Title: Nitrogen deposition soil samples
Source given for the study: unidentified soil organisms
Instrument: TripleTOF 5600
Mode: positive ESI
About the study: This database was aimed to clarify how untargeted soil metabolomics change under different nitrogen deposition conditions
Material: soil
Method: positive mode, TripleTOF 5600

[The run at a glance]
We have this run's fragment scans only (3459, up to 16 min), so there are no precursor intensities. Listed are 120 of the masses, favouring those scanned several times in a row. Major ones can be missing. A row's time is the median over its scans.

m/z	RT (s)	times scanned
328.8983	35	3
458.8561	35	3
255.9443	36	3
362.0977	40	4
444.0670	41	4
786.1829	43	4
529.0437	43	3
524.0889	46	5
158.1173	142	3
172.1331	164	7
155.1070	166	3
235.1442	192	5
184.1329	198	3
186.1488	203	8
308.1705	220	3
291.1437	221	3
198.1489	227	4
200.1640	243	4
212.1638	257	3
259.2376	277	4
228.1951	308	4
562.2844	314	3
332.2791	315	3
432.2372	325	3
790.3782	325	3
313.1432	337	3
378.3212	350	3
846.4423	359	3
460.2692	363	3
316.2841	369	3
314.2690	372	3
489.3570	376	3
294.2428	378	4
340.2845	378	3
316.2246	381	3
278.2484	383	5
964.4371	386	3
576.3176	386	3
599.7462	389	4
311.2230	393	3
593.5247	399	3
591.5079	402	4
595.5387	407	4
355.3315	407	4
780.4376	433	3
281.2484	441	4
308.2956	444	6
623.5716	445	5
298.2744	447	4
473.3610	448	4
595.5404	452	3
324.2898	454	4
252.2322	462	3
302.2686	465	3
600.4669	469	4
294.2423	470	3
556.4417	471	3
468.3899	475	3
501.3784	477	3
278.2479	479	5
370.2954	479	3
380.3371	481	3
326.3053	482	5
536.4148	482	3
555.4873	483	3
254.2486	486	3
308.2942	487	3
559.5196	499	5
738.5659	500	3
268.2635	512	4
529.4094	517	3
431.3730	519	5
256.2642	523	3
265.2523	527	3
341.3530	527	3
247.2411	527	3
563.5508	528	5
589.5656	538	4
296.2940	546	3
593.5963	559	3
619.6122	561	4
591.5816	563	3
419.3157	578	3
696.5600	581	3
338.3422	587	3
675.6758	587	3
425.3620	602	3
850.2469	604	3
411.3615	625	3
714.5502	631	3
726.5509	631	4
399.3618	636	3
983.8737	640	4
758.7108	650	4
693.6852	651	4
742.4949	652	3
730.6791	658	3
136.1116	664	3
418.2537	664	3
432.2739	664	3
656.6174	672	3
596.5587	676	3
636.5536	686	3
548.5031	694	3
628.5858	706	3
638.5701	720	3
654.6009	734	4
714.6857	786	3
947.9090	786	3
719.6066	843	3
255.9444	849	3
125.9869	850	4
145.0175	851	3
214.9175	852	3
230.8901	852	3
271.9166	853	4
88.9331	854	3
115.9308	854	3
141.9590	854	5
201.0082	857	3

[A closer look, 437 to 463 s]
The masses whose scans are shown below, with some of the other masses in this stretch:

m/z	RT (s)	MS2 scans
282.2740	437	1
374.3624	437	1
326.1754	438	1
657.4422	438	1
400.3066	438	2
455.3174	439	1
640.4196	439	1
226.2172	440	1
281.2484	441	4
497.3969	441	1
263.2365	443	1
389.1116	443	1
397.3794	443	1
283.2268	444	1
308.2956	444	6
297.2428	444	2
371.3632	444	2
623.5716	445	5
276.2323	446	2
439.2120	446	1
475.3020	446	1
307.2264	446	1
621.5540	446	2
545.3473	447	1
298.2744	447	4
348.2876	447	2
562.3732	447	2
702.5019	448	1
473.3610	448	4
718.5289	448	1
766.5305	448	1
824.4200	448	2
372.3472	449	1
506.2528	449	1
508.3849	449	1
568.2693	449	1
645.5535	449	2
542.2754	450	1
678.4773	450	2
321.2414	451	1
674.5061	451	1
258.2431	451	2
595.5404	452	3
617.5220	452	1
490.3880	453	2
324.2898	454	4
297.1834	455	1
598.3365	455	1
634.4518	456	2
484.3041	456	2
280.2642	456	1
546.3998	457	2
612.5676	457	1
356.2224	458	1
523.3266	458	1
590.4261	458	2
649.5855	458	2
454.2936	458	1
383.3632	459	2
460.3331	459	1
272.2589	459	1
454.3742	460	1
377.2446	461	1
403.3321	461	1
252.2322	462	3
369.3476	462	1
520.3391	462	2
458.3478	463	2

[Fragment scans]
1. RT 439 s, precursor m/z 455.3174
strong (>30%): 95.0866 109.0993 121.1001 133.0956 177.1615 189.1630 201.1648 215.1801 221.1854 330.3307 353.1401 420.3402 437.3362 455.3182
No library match. Formula: undetermined. Small ions: 95.0866 C7H11+.

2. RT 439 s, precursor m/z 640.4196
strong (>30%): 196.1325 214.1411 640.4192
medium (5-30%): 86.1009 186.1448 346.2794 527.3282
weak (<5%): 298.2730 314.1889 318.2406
Neutral formula C33H57N3O9 ([M+H]+); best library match Enniatin B, SMILES CC(C)C1OC(=O)C(C(C)C)N(C)C(=O)C(C(C)C)OC(=O)C(C(C)C)N(C)C(=O)C(C(C)C)OC(=O)C(C(C)C)N(C)C1=O.
Fragment ions: 640.4192 C33H58N3O9+ precursor | 527.3282 C31H45NO6+• | 196.1325 C11H18NO2+

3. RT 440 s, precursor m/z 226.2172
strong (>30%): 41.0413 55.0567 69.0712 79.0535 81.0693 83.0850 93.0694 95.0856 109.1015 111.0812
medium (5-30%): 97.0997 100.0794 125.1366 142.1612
Ion formula C14H28NO+; adduct and structure open. Estimated probability 0.99.
Fragment ions: 111.0812 C7H11O+ | 109.1015 C8H13+ | 95.0856 C7H11+ | 93.0694 C7H9+ | 83.0850 C6H11+ | 81.0693 C6H9+ | 79.0535 C6H7+ | 69.0712 C5H9+

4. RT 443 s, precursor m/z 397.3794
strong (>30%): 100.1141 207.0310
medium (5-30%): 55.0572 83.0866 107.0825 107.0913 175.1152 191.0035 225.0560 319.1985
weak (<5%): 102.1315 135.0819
Tentative composition C24H49N2O2+. This scan alone may not settle the call.

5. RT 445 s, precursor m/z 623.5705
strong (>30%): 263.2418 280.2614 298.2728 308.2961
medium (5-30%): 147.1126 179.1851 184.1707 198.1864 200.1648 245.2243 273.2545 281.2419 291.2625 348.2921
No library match. Formula: undetermined. Small ions: 147.1126 C6H15N2O2+.

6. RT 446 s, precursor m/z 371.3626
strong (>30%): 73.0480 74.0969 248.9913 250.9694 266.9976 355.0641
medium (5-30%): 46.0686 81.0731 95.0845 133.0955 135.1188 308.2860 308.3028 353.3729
Reads as siloxane background ion. Estimated probability 0.95.

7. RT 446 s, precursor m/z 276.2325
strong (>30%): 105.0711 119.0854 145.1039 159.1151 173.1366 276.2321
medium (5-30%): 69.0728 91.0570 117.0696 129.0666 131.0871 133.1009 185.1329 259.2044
Ion formula C18H30NO+; adduct and structure open. This scan alone may not settle the call.

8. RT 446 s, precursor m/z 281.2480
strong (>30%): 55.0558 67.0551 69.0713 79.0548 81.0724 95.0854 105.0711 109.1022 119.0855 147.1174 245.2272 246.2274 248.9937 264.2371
Ion formula C18H33O2+; adduct and structure open.

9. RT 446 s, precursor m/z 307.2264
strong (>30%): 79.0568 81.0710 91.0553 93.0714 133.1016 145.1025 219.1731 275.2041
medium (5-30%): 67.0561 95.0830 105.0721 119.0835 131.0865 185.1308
Ion formula C19H31O3+; adduct and structure open. This scan alone may not settle the call.

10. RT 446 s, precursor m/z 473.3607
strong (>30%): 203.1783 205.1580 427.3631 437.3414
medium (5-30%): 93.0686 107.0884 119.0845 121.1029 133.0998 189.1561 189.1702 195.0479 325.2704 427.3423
Likely formula C30H48O4 ([M+H]+, ion C30H49O4+).

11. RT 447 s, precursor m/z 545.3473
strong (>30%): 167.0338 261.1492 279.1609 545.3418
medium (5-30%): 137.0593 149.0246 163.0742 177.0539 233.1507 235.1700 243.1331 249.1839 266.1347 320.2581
Likely formula C32H48O7 ([M+H]+, ion C32H49O7+). Estimated probability 0.98.
Fragment ions: 279.1609 C16H23O4+ | 261.1492 C16H21O3+ | 249.1839 C16H25O2+ | 235.1700 C15H23O2+ | 177.0539 C10H9O3+ | 167.0338 C8H7O4+ | 149.0246 C8H5O3+ | 137.0593 C8H9O2+

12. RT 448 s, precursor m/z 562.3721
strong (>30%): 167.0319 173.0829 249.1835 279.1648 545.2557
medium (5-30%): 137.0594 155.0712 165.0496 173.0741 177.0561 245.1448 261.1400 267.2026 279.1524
Appears at about the same time as scan 11, and the two masses fit one molecule, C32H48O7, as [M+H]+ there and [M+NH4]+ here. That would make the ion C32H52NO7+.

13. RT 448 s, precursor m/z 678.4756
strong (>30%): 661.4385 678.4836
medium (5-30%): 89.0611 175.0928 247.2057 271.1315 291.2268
Tentative composition C35H68NO11+.

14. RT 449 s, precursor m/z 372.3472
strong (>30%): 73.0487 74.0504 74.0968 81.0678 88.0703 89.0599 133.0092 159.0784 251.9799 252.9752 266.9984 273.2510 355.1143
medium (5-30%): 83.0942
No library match. Formula: undetermined. Small ions: 89.0599 C4H9O2+, 74.0968 C4H12N+.

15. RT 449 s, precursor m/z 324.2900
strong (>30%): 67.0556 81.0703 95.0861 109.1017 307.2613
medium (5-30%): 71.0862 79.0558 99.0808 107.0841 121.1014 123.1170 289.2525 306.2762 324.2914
Ion formula C20H38NO2+; adduct and structure open. Estimated probability 1.00.
Fragment ions: 324.2914 C20H38NO2+ precursor | 289.2525 C20H33O+ (loss of H2O + NH3) | 123.1170 C9H15+ | 121.1014 C9H13+ | 109.1017 C8H13+ | 99.0808 C6H11O+ | 95.0861 C7H11+ | 81.0703 C6H9+ | 71.0862 C5H11+ | 67.0556 C5H7+

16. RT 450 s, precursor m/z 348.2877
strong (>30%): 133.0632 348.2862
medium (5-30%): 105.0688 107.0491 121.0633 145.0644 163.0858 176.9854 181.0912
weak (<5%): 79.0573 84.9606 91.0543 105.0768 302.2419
Tentative composition C20H39NNaO2+. This ion alone may not settle the call. Estimated probability 0.59.
Fragment ions: 348.2862 C20H39NNaO2+ precursor | 133.0632 C7H10NaO+ | 121.0633 C6H10NaO+ | 107.0491 C7H7O+ | 91.0543 C7H7+

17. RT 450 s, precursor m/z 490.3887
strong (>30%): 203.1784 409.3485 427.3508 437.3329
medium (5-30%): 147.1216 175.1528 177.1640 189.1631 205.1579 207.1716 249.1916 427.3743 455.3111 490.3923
Comes out with scan 10, and together they fit one molecule, C30H48O4, as [M+H]+ there and [M+NH4]+ here. That would make the ion C30H52NO4+.

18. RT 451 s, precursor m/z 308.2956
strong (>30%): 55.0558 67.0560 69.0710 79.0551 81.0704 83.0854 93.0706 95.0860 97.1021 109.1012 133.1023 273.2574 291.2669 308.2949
Likely formula C20H37NO ([M+H]+, ion C20H38NO+). Estimated probability 0.75.
Fragment ions: 308.2949 C20H38NO+ precursor | 291.2669 C20H35O+ (loss of NH3) | 273.2574 C20H33+ (loss of H2O + NH3) | 133.1023 C10H13+ | 109.1012 C8H13+ | 97.1021 C7H13+ | 95.0860 C7H11+ | 93.0706 C7H9+ | 83.0854 C6H11+ | 81.0704 C6H9+ | 79.0551 C6H7+ | 69.0710 C5H9+

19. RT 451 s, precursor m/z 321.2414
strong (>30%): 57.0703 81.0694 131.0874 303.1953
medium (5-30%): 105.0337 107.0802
Tentative composition C20H33O3+.

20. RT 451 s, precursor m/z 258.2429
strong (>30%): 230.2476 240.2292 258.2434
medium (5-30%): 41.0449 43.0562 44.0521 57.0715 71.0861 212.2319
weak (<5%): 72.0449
Likely formula C15H31NO2 ([M+H]+, ion C15H32NO2+). This scan alone may not settle the call. Estimated probability 0.88.
Fragment ions: 258.2434 C15H32NO2+ precursor | 230.2476 C14H32NO+ (loss of CO) | 71.0861 C5H11+

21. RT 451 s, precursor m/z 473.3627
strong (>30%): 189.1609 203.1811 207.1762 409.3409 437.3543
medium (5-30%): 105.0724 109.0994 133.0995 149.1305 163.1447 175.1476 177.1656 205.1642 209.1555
Likely formula C30H48O4 ([M+H]+, ion C30H49O4+). Some main peaks are unassigned, so the spectrum may be mixed.

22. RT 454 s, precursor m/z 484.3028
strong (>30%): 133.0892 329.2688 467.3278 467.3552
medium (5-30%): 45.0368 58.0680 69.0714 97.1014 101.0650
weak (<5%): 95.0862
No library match. Formula: undetermined. Small ions: 97.1014 C7H13+, 69.0714 C5H9+.

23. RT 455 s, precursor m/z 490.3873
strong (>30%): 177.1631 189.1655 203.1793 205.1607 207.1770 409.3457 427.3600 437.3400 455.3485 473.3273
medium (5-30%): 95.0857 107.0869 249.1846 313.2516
Elutes with scan 10, and the two masses fit one molecule, C30H48O4, as [M+H]+ there and [M+NH4]+ here. [M+NH4]+ of C30H48O4: Maslinic acid, CC1(C)CCC2(C(=O)O)CCC3(C)C(=CCC4C5(C)CC(O)C(O)C(C)(C)C5CCC43C)C2C1, or an isomer much like it. Estimated probability 0.93. Likely class: Prenol lipids.
Structure candidates for C30H48O4 [M+NH4]+, most likely first: Maslinic acid, CC1(C)CCC2(C(=O)O)CCC3(C)C(=CCC4C5(C)CC(O)C(O)C(C)(C)C5CCC43C)C2C1 (46%) | Corosolic acid, CC1CCC2(C(=O)O)CCC3(C)C(=CCC4C5(C)CC(O)C(O)C(C)(C)C5CCC43C)C2C1C (26%) | Hederagenin, CC1(C)CCC2(C(=O)O)CCC3(C)C(=CCC4C5(C)CCC(O)C(C)(CO)C5CCC43C)C2C1 (7%) | CC1(C)CCC2(C=O)CCC3(C)C(=CCC4C5(C)CC(O)C(O)C(C)(C)C5CCC43C)C2C1O (3%) | none of these (18%)
Fragment ions: 437.3400 C30H45O2+ (loss of 2 H2O + NH3) | 427.3600 C29H47O2+ (loss of CH5NO2) | 409.3457 C29H45O+ | 313.2516 C22H33O+ | 249.1846 C16H25O2+ | 205.1607 C14H21O+ | 203.1793 C15H23+ | 189.1655 C14H21+ | 177.1631 C13H21+ | 107.0869 C8H11+ | 95.0857 C7H11+

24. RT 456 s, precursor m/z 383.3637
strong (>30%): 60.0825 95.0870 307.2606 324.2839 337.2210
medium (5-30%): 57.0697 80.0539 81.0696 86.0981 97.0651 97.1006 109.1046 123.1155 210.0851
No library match. Formula: undetermined. Small ions: 97.1006 C7H13+, 95.0870 C7H11+, 57.0697 C4H9+.

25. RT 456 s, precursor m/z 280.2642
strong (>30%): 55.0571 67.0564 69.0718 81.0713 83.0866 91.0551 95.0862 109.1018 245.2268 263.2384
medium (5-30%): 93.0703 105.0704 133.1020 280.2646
A weak lead: FA 18:2 amide, C18H33NO, [M+H]+. Estimated probability 0.66.
Fragment ions: 280.2646 C18H34NO+ precursor | 263.2384 C18H31O+ (loss of NH3) | 245.2268 C18H29+ (loss of H2O + NH3) | 133.1020 C10H13+ | 109.1018 C8H13+ | 105.0704 C8H9+ | 95.0862 C7H11+ | 93.0703 C7H9+ | 91.0551 C7H7+ | 83.0866 C6H11+ | 81.0713 C6H9+

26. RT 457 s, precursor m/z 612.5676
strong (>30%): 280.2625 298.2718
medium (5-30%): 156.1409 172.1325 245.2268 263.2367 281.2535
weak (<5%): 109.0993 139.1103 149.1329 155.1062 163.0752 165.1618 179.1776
Ion formula C36H74N3O4+; adduct and structure open. This ion alone may not settle the call. Estimated probability 0.93.
Fragment ions: 280.2625 C18H34NO+ | 263.2367 C18H31O+ | 245.2268 C18H29+ | 172.1325 C9H18NO2+

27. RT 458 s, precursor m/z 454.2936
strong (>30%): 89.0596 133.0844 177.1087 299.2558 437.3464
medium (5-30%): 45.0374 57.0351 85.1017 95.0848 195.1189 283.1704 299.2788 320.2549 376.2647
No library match. Formula: undetermined. Small ions: 89.0596 C4H9O2+, 85.1017 C6H13+.

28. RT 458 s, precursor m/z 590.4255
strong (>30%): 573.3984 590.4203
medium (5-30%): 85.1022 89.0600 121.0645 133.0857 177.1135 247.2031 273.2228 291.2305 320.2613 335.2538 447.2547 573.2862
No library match. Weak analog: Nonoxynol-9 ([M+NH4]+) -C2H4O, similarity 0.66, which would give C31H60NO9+. Formula: undetermined. Neutral losses: NH3 to 573.3984. Small ions: 89.0600 C4H9O2+, 85.1022 C6H13+.

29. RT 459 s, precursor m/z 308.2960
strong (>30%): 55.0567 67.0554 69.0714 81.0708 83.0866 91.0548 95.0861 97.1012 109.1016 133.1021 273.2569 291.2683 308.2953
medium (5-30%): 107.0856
Likely formula C20H37NO ([M+H]+, ion C20H38NO+). Estimated probability 0.87.
Fragment ions: 308.2953 C20H38NO+ precursor | 291.2683 C20H35O+ (loss of NH3) | 273.2569 C20H33+ (loss of H2O + NH3) | 133.1021 C10H13+ | 109.1016 C8H13+ | 107.0856 C8H11+ | 97.1012 C7H13+ | 95.0861 C7H11+ | 91.0548 C7H7+ | 83.0866 C6H11+ | 81.0708 C6H9+ | 67.0554 C5H7+

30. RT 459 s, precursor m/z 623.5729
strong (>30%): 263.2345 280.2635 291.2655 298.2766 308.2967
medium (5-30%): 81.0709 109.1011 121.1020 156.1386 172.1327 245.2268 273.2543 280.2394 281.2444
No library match. Candidate ion formulas, none certain: C38H75N2O4+ 0.73. If C38H75N2O4+: assigned ions: 308.2967 C20H38NO+, 298.2766 C18H36NO2+, 291.2655 C15H35N2O3+, 280.2635 C18H34NO+, 273.2543 C15H33N2O2+, 263.2345 C13H31N2O3+, 245.2268 C18H29+, 172.1327 C9H18NO2+, 156.1386 C9H18NO+, 121.1020 C9H13+, 109.1011 C8H13+, 81.0709 C6H9+.

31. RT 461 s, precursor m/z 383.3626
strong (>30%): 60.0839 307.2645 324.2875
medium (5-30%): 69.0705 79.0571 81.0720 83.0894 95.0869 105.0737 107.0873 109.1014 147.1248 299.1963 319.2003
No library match. Formula: undetermined. Small ions: 147.1248 C5H15N4O+, 109.1014 C8H13+, 95.0869 C7H11+, 69.0705 C5H9+.

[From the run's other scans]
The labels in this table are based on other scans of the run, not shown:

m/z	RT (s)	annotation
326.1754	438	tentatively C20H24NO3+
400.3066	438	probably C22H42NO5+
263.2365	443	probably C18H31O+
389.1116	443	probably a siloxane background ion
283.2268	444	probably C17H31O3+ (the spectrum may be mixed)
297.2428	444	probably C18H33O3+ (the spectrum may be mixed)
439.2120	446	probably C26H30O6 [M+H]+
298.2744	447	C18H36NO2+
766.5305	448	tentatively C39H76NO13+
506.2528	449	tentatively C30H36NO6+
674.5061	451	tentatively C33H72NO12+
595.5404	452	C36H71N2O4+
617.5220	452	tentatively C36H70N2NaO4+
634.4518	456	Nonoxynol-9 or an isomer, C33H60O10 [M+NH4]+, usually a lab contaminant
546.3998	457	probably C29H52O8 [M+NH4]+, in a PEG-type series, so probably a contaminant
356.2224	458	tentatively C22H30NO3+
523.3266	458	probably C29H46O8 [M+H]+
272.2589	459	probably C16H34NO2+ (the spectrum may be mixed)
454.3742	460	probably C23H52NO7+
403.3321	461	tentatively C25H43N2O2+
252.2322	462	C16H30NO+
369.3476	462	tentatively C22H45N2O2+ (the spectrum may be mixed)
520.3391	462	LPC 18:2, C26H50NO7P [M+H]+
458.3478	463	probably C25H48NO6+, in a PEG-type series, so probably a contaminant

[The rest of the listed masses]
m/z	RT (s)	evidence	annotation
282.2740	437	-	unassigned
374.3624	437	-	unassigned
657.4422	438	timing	probably [M+NH4]+ of the molecule that gives 640.4196 (putatively Enniatin B)
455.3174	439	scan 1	unassigned
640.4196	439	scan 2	putatively Enniatin B, C33H57N3O9 [M+H]+
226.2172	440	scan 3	C14H28NO+
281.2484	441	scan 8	probably C18H33O2+
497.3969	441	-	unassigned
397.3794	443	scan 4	tentatively C24H49N2O2+
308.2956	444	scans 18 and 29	probably C20H37NO [M+H]+
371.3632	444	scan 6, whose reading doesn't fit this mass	unassigned
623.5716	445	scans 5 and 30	unassigned
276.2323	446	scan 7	probably C18H30NO+
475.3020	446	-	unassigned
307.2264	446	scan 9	probably C19H31O3+
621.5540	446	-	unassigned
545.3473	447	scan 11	probably C32H48O7 [M+H]+
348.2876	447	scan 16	tentatively C20H39NNaO2+
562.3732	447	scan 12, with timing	probably [M+NH4]+ of the molecule that gives 545.3473 (C32H48O7)
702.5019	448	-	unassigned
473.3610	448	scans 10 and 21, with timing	probably [M+H]+ of the molecule that gives 490.3880 (Maslinic acid or an isomer)
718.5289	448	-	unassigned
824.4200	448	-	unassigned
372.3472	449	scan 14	unassigned
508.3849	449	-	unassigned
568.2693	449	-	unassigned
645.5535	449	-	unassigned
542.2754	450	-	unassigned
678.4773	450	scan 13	tentatively C35H68NO11+, in a PEG-type series, so probably a contaminant
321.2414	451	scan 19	tentatively C20H33O3+
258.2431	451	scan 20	probably C15H31NO2 [M+H]+
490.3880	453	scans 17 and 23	Maslinic acid or an isomer, C30H48O4 [M+NH4]+
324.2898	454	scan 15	C20H38NO2+
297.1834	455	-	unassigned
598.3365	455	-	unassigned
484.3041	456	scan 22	unassigned
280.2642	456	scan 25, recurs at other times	tentatively FA 18:2 amide, C18H33NO [M+H]+ (perhaps background, or a peak's tail)
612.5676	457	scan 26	probably C36H74N3O4+
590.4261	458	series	likely an ethoxylated polymer, in a series 44.026 Da apart in neutral mass
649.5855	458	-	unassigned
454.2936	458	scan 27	unassigned
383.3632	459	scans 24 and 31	unassigned
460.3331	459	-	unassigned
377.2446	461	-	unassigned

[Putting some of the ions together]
- At 439 s, 2 masses probably come from one molecule, putatively Enniatin B (C33H57N3O9): 640.4196 [M+H]+ and 657.4422 [M+NH4]+.
- At 447 s, 2 masses probably come from one molecule, C32H48O7: 545.3473 [M+H]+ and 562.3732 [M+NH4]+.
- At 453 s, 2 masses probably come from one molecule, Maslinic acid or an isomer (C30H48O4): 490.3880 [M+NH4]+ and 473.3610 [M+H]+.